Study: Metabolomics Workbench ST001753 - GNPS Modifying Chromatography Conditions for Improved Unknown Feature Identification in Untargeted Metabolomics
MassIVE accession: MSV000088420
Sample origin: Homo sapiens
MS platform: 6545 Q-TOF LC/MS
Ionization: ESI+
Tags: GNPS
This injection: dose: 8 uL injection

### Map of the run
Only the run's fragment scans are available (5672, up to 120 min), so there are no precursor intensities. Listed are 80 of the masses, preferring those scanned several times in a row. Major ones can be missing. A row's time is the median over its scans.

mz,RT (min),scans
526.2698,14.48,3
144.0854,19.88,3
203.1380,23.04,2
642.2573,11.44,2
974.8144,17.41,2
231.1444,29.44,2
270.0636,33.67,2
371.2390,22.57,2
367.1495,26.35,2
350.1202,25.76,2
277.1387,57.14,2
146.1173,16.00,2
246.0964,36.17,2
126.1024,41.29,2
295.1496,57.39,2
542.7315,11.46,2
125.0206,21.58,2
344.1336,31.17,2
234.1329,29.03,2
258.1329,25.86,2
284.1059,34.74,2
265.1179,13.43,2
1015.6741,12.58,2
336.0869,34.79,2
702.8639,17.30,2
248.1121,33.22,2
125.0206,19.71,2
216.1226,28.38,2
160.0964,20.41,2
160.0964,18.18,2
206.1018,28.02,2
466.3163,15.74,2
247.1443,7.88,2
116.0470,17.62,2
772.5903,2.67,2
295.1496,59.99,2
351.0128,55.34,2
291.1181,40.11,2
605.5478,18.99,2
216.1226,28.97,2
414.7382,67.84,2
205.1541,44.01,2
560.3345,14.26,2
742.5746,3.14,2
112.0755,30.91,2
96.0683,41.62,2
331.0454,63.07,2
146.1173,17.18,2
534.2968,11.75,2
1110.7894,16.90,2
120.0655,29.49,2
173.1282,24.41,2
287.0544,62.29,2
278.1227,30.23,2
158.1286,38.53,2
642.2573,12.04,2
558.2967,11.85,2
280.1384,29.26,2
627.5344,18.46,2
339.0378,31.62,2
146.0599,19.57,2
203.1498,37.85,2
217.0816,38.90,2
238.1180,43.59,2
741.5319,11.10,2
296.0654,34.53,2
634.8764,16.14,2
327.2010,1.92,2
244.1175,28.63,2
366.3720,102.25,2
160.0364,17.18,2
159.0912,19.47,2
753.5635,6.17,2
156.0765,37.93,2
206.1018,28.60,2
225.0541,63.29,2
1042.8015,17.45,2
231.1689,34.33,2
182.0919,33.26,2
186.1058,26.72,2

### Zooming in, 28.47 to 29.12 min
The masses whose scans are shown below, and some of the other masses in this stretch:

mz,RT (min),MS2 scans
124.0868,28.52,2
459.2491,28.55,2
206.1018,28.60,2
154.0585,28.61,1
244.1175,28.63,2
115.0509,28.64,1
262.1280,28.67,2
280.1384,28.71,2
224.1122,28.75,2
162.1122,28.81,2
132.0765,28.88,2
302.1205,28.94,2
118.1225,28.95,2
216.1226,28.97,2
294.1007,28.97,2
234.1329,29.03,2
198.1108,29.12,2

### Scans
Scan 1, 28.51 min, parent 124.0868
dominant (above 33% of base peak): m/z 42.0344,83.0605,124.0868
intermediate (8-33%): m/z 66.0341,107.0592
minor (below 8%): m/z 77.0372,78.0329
The ion is C6H10N3+. Estimated probability 1.00.
Fragment ions: 124.0868: precursor; 83.0605: C4H7N2+ (C2H3N lost); 78.0329: C5H4N+ (CH6N2 lost); 66.0341: C4H4N+ (C2H6N2 lost); 42.0344: C2H4N+ (C4H6N2 lost)

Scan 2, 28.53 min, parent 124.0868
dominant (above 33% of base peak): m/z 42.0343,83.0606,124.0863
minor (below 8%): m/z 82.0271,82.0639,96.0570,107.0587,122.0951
The ion is C6H10N3+. Estimated probability 1.00.
Fragment ions: 124.0863: precursor; 83.0606: C4H7N2+ (C2H3N lost); 42.0343: C2H4N+ (C4H6N2 lost)

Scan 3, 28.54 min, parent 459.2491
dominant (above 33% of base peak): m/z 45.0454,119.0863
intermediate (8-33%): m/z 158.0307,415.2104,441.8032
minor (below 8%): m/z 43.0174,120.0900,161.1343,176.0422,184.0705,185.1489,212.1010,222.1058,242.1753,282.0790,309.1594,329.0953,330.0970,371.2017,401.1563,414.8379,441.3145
By mass alone: 119.0863 C9H11+, 43.0174 C2H3O+.

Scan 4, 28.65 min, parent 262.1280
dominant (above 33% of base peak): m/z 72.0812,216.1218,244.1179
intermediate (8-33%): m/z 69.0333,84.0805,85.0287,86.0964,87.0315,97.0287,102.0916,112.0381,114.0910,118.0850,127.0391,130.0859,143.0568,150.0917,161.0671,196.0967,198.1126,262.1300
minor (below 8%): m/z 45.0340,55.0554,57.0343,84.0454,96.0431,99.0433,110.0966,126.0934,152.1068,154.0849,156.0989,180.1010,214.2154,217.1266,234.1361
The ion is C11H20NO6+. Estimated probability 1.00. Class: Carboxylic acids and derivatives.
Fragment ions: 262.1300: precursor; 244.1179: C11H18NO5+ (H2O lost); 216.1218: C10H18NO4+ (CH2O2 lost); 198.1126: C10H16NO3+ (CH2O2 + H2O lost); 196.0967: C10H14NO3+; 180.1010: C10H14NO2+; 152.1068: C9H14NO+; 150.0917: C9H12NO+; 130.0859: C6H12NO2+; 127.0391: C6H7O3+; 114.0910: C6H12NO+; 102.0916: C5H12NO+; 99.0433: C5H7O2+; 97.0287: C5H5O2+; 86.0964: C5H12N+; 85.0287: C4H5O2+; 84.0805: C5H10N+; 72.0812: C4H10N+; 69.0333: C4H5O+; 45.0340: C2H5O+

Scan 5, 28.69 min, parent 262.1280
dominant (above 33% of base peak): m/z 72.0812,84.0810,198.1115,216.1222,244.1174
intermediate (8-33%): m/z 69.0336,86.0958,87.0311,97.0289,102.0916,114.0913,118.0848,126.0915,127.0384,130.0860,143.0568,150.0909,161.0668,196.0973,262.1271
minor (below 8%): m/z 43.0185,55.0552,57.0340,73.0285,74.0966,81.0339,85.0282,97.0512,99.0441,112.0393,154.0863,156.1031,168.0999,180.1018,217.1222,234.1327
The ion is C11H20NO6+. Estimated probability 1.00.
Fragment ions: 262.1271: precursor; 244.1174: C11H18NO5+ (H2O lost); 234.1327: C10H20NO5+ (CO lost); 216.1222: C10H18NO4+ (CH2O2 lost); 198.1115: C10H16NO3+ (CH2O2 + H2O lost); 196.0973: C10H14NO3+; 180.1018: C10H14NO2+; 154.0863: C8H12NO2+; 150.0909: C9H12NO+; 130.0860: C6H12NO2+; 127.0384: C6H7O3+; 126.0915: C7H12NO+; 114.0913: C6H12NO+; 112.0393: C5H6NO2+; 102.0916: C5H12NO+; 99.0441: C5H7O2+; 97.0289: C5H5O2+; 86.0958: C5H12N+; 85.0282: C4H5O2+; 84.0810: C5H10N+; 72.0812: C4H10N+; 69.0336: C4H5O+; 57.0340: C3H5O+; 43.0185: C2H3O+

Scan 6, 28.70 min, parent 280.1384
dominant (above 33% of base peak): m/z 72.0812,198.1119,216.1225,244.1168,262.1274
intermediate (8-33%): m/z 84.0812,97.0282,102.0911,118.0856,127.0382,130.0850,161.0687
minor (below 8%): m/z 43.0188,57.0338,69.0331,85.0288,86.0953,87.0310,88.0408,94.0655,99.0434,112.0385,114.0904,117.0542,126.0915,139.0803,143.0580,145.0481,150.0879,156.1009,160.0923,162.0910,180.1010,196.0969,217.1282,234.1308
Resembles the [M+H]+ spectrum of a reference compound (CC(C)(C)C(N)C(=O)OCC(=O)C(O)C(O)C(O)CO, m/z 294.1547); the precursor differs by -CH2. Ion C11H22NO7+, neutral C11H21NO7. Probably one CH2 fewer (demethylated form or lower homolog); the site is not known. The formula is firmer than the structure.
Fragment ions: 262.1274: C11H20NO6+ (H2O lost); 244.1168: C11H18NO5+ (2 H2O lost); 216.1225: C10H18NO4+ (CH2O2 + H2O lost); 198.1119: C10H16NO3+; 196.0969: C10H14NO3+; 156.1009: C8H14NO2+; 118.0856: C5H12NO2+; 114.0904: C6H12NO+; 102.0911: C5H12NO+; 97.0282: C5H5O2+; 85.0288: C4H5O2+; 84.0812: C5H10N+; 72.0812: C4H10N+

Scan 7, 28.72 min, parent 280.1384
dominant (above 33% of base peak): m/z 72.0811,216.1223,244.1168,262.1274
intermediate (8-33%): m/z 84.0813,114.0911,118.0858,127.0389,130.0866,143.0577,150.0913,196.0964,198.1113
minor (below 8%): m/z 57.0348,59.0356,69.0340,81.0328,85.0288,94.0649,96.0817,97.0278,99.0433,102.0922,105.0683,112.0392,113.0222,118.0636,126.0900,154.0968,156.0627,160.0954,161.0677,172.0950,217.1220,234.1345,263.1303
Level 3: related to the [M+H]+ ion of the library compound, CC(C)(C)C(N)C(=O)OCC(=O)C(O)C(O)C(O)CO, with -CH2 (-14.0157 Da). That gives C11H21NO7 ([M+H]+). Suggests one CH2 fewer (demethylated form or lower homolog). The link is tentative.
Fragment ions: 262.1274: C11H20NO6+ (H2O lost); 244.1168: C11H18NO5+ (2 H2O lost); 234.1345: C10H20NO5+ (CH2O2 lost); 216.1223: C10H18NO4+ (CH2O2 + H2O lost); 198.1113: C10H16NO3+; 196.0964: C10H14NO3+; 150.0913: C9H12NO+; 130.0866: C6H12NO2+; 118.0858: C5H12NO2+; 114.0911: C6H12NO+; 102.0922: C5H12NO+; 97.0278: C5H5O2+; 85.0288: C4H5O2+; 84.0813: C5H10N+; 72.0811: C4H10N+

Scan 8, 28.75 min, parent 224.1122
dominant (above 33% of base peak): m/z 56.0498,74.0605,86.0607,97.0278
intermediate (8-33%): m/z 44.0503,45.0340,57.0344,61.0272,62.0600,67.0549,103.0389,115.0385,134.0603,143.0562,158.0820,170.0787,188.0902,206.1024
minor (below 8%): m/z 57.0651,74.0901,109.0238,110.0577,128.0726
Likely formula C8H17NO6 ([M+H]+, ion C8H18NO6+). Estimated probability 0.72.
Fragment ions: 206.1024: C8H16NO5+ (H2O lost); 158.0820: C7H12NO3+; 134.0603: C8H8NO+; 115.0385: C5H7O3+; 103.0389: C4H7O3+; 97.0278: C5H5O2+; 86.0607: C4H8NO+; 74.0605: C3H8NO+; 67.0549: C5H7+; 62.0600: C2H8NO+; 57.0344: C3H5O+; 56.0498: C3H6N+; 45.0340: C2H5O+; 44.0503: C2H6N+

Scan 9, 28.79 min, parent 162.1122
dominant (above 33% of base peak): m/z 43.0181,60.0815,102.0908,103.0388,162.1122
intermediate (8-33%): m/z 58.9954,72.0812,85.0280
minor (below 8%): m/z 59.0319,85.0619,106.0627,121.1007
The ion is C7H16NO3+. Estimated probability 1.00.
Fragment ions: 162.1122: precursor; 103.0388: C4H7O3+ (C3H9N lost); 102.0908: C5H12NO+ (C2H4O2 lost); 85.0280: C4H5O2+; 72.0812: C4H10N+ (C3H6O3 lost); 60.0815: C3H10N+; 43.0181: C2H3O+

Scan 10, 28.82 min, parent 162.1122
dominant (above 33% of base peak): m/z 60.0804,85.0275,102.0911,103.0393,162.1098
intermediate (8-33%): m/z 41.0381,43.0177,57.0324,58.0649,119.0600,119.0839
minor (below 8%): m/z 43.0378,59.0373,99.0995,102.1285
The ion is C7H16NO3+. Estimated probability 1.00.
Fragment ions: 103.0393: C4H7O3+ (C3H9N lost); 102.0911: C5H12NO+ (C2H4O2 lost); 85.0275: C4H5O2+; 60.0804: C3H10N+; 58.0649: C3H8N+; 57.0324: C3H5O+; 43.0177: C2H3O+; 41.0381: C3H5+

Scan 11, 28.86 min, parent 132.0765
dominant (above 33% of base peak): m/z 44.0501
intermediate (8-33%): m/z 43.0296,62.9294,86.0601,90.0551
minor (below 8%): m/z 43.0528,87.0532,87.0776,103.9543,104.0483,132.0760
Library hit: Creatine; C4H9N3O2; [M+H]+; CN(CC(=O)O)C(=N)N.
Fragment ions: 132.0760: precursor; 90.0551: C3H8NO2+ (CH2N2 lost); 44.0501: C2H6N+ (C2H4N2O2 lost)

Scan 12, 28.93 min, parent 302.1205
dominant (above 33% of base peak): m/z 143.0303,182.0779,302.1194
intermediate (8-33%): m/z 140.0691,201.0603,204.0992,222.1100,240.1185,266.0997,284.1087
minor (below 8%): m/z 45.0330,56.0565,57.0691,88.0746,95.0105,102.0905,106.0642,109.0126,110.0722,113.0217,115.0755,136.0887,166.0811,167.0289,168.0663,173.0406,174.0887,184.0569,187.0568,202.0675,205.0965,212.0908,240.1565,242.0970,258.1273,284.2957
Likely formula C11H21NO7 ([M+Na]+, ion C11H21NNaO7+). Estimated probability 0.95.
Fragment ions: 302.1194: precursor; 284.1087: C11H19NNaO6+ (H2O lost); 222.1100: C10H17NNaO3+ (CH4O4 lost); 212.0908: C10H14NO4+; 202.0675: C6H13NNaO5+; 187.0568: C6H12NaO5+; 184.0569: C6H11NNaO4+; 182.0779: C7H13NNaO3+; 168.0663: C8H10NO3+; 143.0303: C4H8NaO4+; 115.0755: C6H11O2+; 113.0217: C3H6NaO3+; 109.0126: C2H5O5+; 106.0642: C7H8N+; 102.0905: C5H12NO+; 95.0105: C3H4NaO2+; 88.0746: C4H10NO+; 57.0691: C4H9+
Candidates for C11H21NO7 [M+Na]+, with the chance of each: CC(C)C(NC(C=O)C(O)C(O)C(O)CO)C(=O)O (13%); N-(1-deoxy-fructopyranos-1-yl)-valine betaine, CC(C)C(NCC1(O)OCC(O)C(O)C1O)C(=O)O (5%); something else (82%)

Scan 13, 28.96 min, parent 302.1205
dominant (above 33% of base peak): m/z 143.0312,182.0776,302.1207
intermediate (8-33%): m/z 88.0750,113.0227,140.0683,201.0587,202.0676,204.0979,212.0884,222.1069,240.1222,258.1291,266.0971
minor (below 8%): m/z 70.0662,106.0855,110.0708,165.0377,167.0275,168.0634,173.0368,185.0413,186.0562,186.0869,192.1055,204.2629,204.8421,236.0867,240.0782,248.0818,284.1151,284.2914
Likely formula C11H21NO7 ([M+Na]+, ion C11H21NNaO7+). Estimated probability 0.96.
Fragment ions: 302.1207: precursor; 212.0884: C8H15NNaO4+ (C3H6O3 lost); 202.0676: C6H13NNaO5+; 185.0413: C6H10NaO5+; 182.0776: C7H13NNaO3+; 168.0634: C6H11NNaO3+; 143.0312: C4H8NaO4+; 140.0683: C5H11NNaO2+; 113.0227: C5H5O3+; 88.0750: C4H10NO+
Candidates for C11H21NO7 [M+Na]+, with the chance of each: CC(C)C(NC(C=O)C(O)C(O)C(O)CO)C(=O)O (13%); N-(1-deoxy-fructopyranos-1-yl)-valine betaine, CC(C)C(NCC1(O)OCC(O)C(O)C1O)C(=O)O (5%); something else (82%)

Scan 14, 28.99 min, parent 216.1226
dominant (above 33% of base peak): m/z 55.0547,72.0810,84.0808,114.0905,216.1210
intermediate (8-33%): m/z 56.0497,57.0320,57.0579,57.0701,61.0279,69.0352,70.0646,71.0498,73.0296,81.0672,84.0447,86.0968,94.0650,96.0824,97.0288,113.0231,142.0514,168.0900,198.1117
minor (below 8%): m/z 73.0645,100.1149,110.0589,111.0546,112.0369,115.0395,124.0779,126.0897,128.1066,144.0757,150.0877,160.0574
The ion is C10H18NO4+. Estimated probability 0.99.
Fragment ions: 216.1210: precursor; 198.1117: C10H16NO3+ (H2O lost); 128.1066: C7H14NO+ (C3H4O3 lost); 115.0395: C5H7O3+; 114.0905: C6H12NO+; 113.0231: C5H5O3+; 110.0589: C6H8NO+; 97.0288: C5H5O2+; 94.0650: C6H8N+; 86.0968: C5H12N+; 84.0808: C5H10N+; 84.0447: C4H6NO+; 73.0645: C4H9O+; 72.0810: C4H10N+; 71.0498: C4H7O+; 70.0646: C4H8N+; 61.0279: C2H5O2+; 57.0701: C4H9+; 56.0497: C3H6N+; 55.0547: C4H7+

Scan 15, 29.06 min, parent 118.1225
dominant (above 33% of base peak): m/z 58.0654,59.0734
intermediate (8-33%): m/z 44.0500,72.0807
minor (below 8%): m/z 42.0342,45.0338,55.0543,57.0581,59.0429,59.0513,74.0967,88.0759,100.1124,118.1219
Likely N,N-Diethylethanolamine, CCN(CC)CCO (C6H15NO, [M+H]+). Estimated probability 0.80. Class: Organonitrogen compounds.
Fragment ions: 118.1219: precursor; 100.1124: C6H14N+ (H2O lost); 72.0807: C4H10N+ (C2H6O lost); 58.0654: C3H8N+ (C3H8O lost); 55.0543: C4H7+; 45.0338: C2H5O+ (C4H11N lost); 44.0500: C2H6N+ (C4H10O lost)
Candidates for C6H15NO [M+H]+, with the chance of each: N,N-Diethylethanolamine, CCN(CC)CCO (80%); something else (20%)

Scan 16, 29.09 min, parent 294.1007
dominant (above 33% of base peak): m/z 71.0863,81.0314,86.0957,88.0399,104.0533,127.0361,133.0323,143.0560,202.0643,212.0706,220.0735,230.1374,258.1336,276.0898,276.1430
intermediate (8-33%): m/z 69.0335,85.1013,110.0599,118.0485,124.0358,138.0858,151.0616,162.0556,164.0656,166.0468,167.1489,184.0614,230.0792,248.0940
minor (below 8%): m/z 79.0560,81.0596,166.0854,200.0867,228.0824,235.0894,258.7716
Likely formula C11H19NO6S ([M+H]+, ion C11H20NO6S+). A better scan would help confirm this. Estimated probability 0.73.
Fragment ions: 276.0898: C11H18NO5S+ (H2O lost); 248.0940: C10H18NO4S+ (CH2O2 lost); 230.1374: C11H20NO4+ (O2S lost); 230.0792: C10H14O6+•; 184.0614: C8H10NO4+; 164.0656: C10H12S+•; 162.0556: C9H8NO2+; 151.0616: C8H9NO2+•; 133.0323: C5H9O2S+; 110.0599: C6H8NO+; 104.0533: C4H10NS+; 88.0399: C3H6NO2+; 86.0957: C5H12N+; 85.1013: C6H13+; 71.0863: C5H11+; 69.0335: C4H5O+

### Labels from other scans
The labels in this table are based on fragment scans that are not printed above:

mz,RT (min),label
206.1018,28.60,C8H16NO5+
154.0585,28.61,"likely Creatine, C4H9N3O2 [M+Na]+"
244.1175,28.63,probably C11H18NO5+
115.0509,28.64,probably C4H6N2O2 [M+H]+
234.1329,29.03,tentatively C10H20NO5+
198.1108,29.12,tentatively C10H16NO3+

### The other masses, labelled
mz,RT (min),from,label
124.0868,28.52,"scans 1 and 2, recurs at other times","C6H10N3+ (perhaps background, or a peak's tail)"
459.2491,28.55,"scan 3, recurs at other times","unlabelled (perhaps background, or a peak's tail)"
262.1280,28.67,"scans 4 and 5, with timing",probably [M+H-H2O]+ of the molecule that gives 280.1384 (C11H21NO7)
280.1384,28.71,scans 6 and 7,probably C11H21NO7 [M+H]+
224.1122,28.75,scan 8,probably C8H17NO6 [M+H]+
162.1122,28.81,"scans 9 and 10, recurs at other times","C7H16NO3+ (perhaps background, or a peak's tail)"
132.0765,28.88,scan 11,"putatively Creatine, C4H9N3O2 [M+H]+"
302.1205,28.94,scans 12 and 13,probably C11H21NO7 [M+Na]+
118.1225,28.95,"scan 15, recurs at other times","likely N,N-Diethylethanolamine, C6H15NO [M+H]+, usually a lab contaminant (perhaps background, or a peak's tail)"
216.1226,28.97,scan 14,C10H18NO4+
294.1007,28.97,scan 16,probably C11H19NO6S [M+H]+

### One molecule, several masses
- At 28.71 min, 2 masses probably come from one molecule, C11H21NO7: 280.1384 [M+H]+ and 262.1280 [M+H-H2O]+.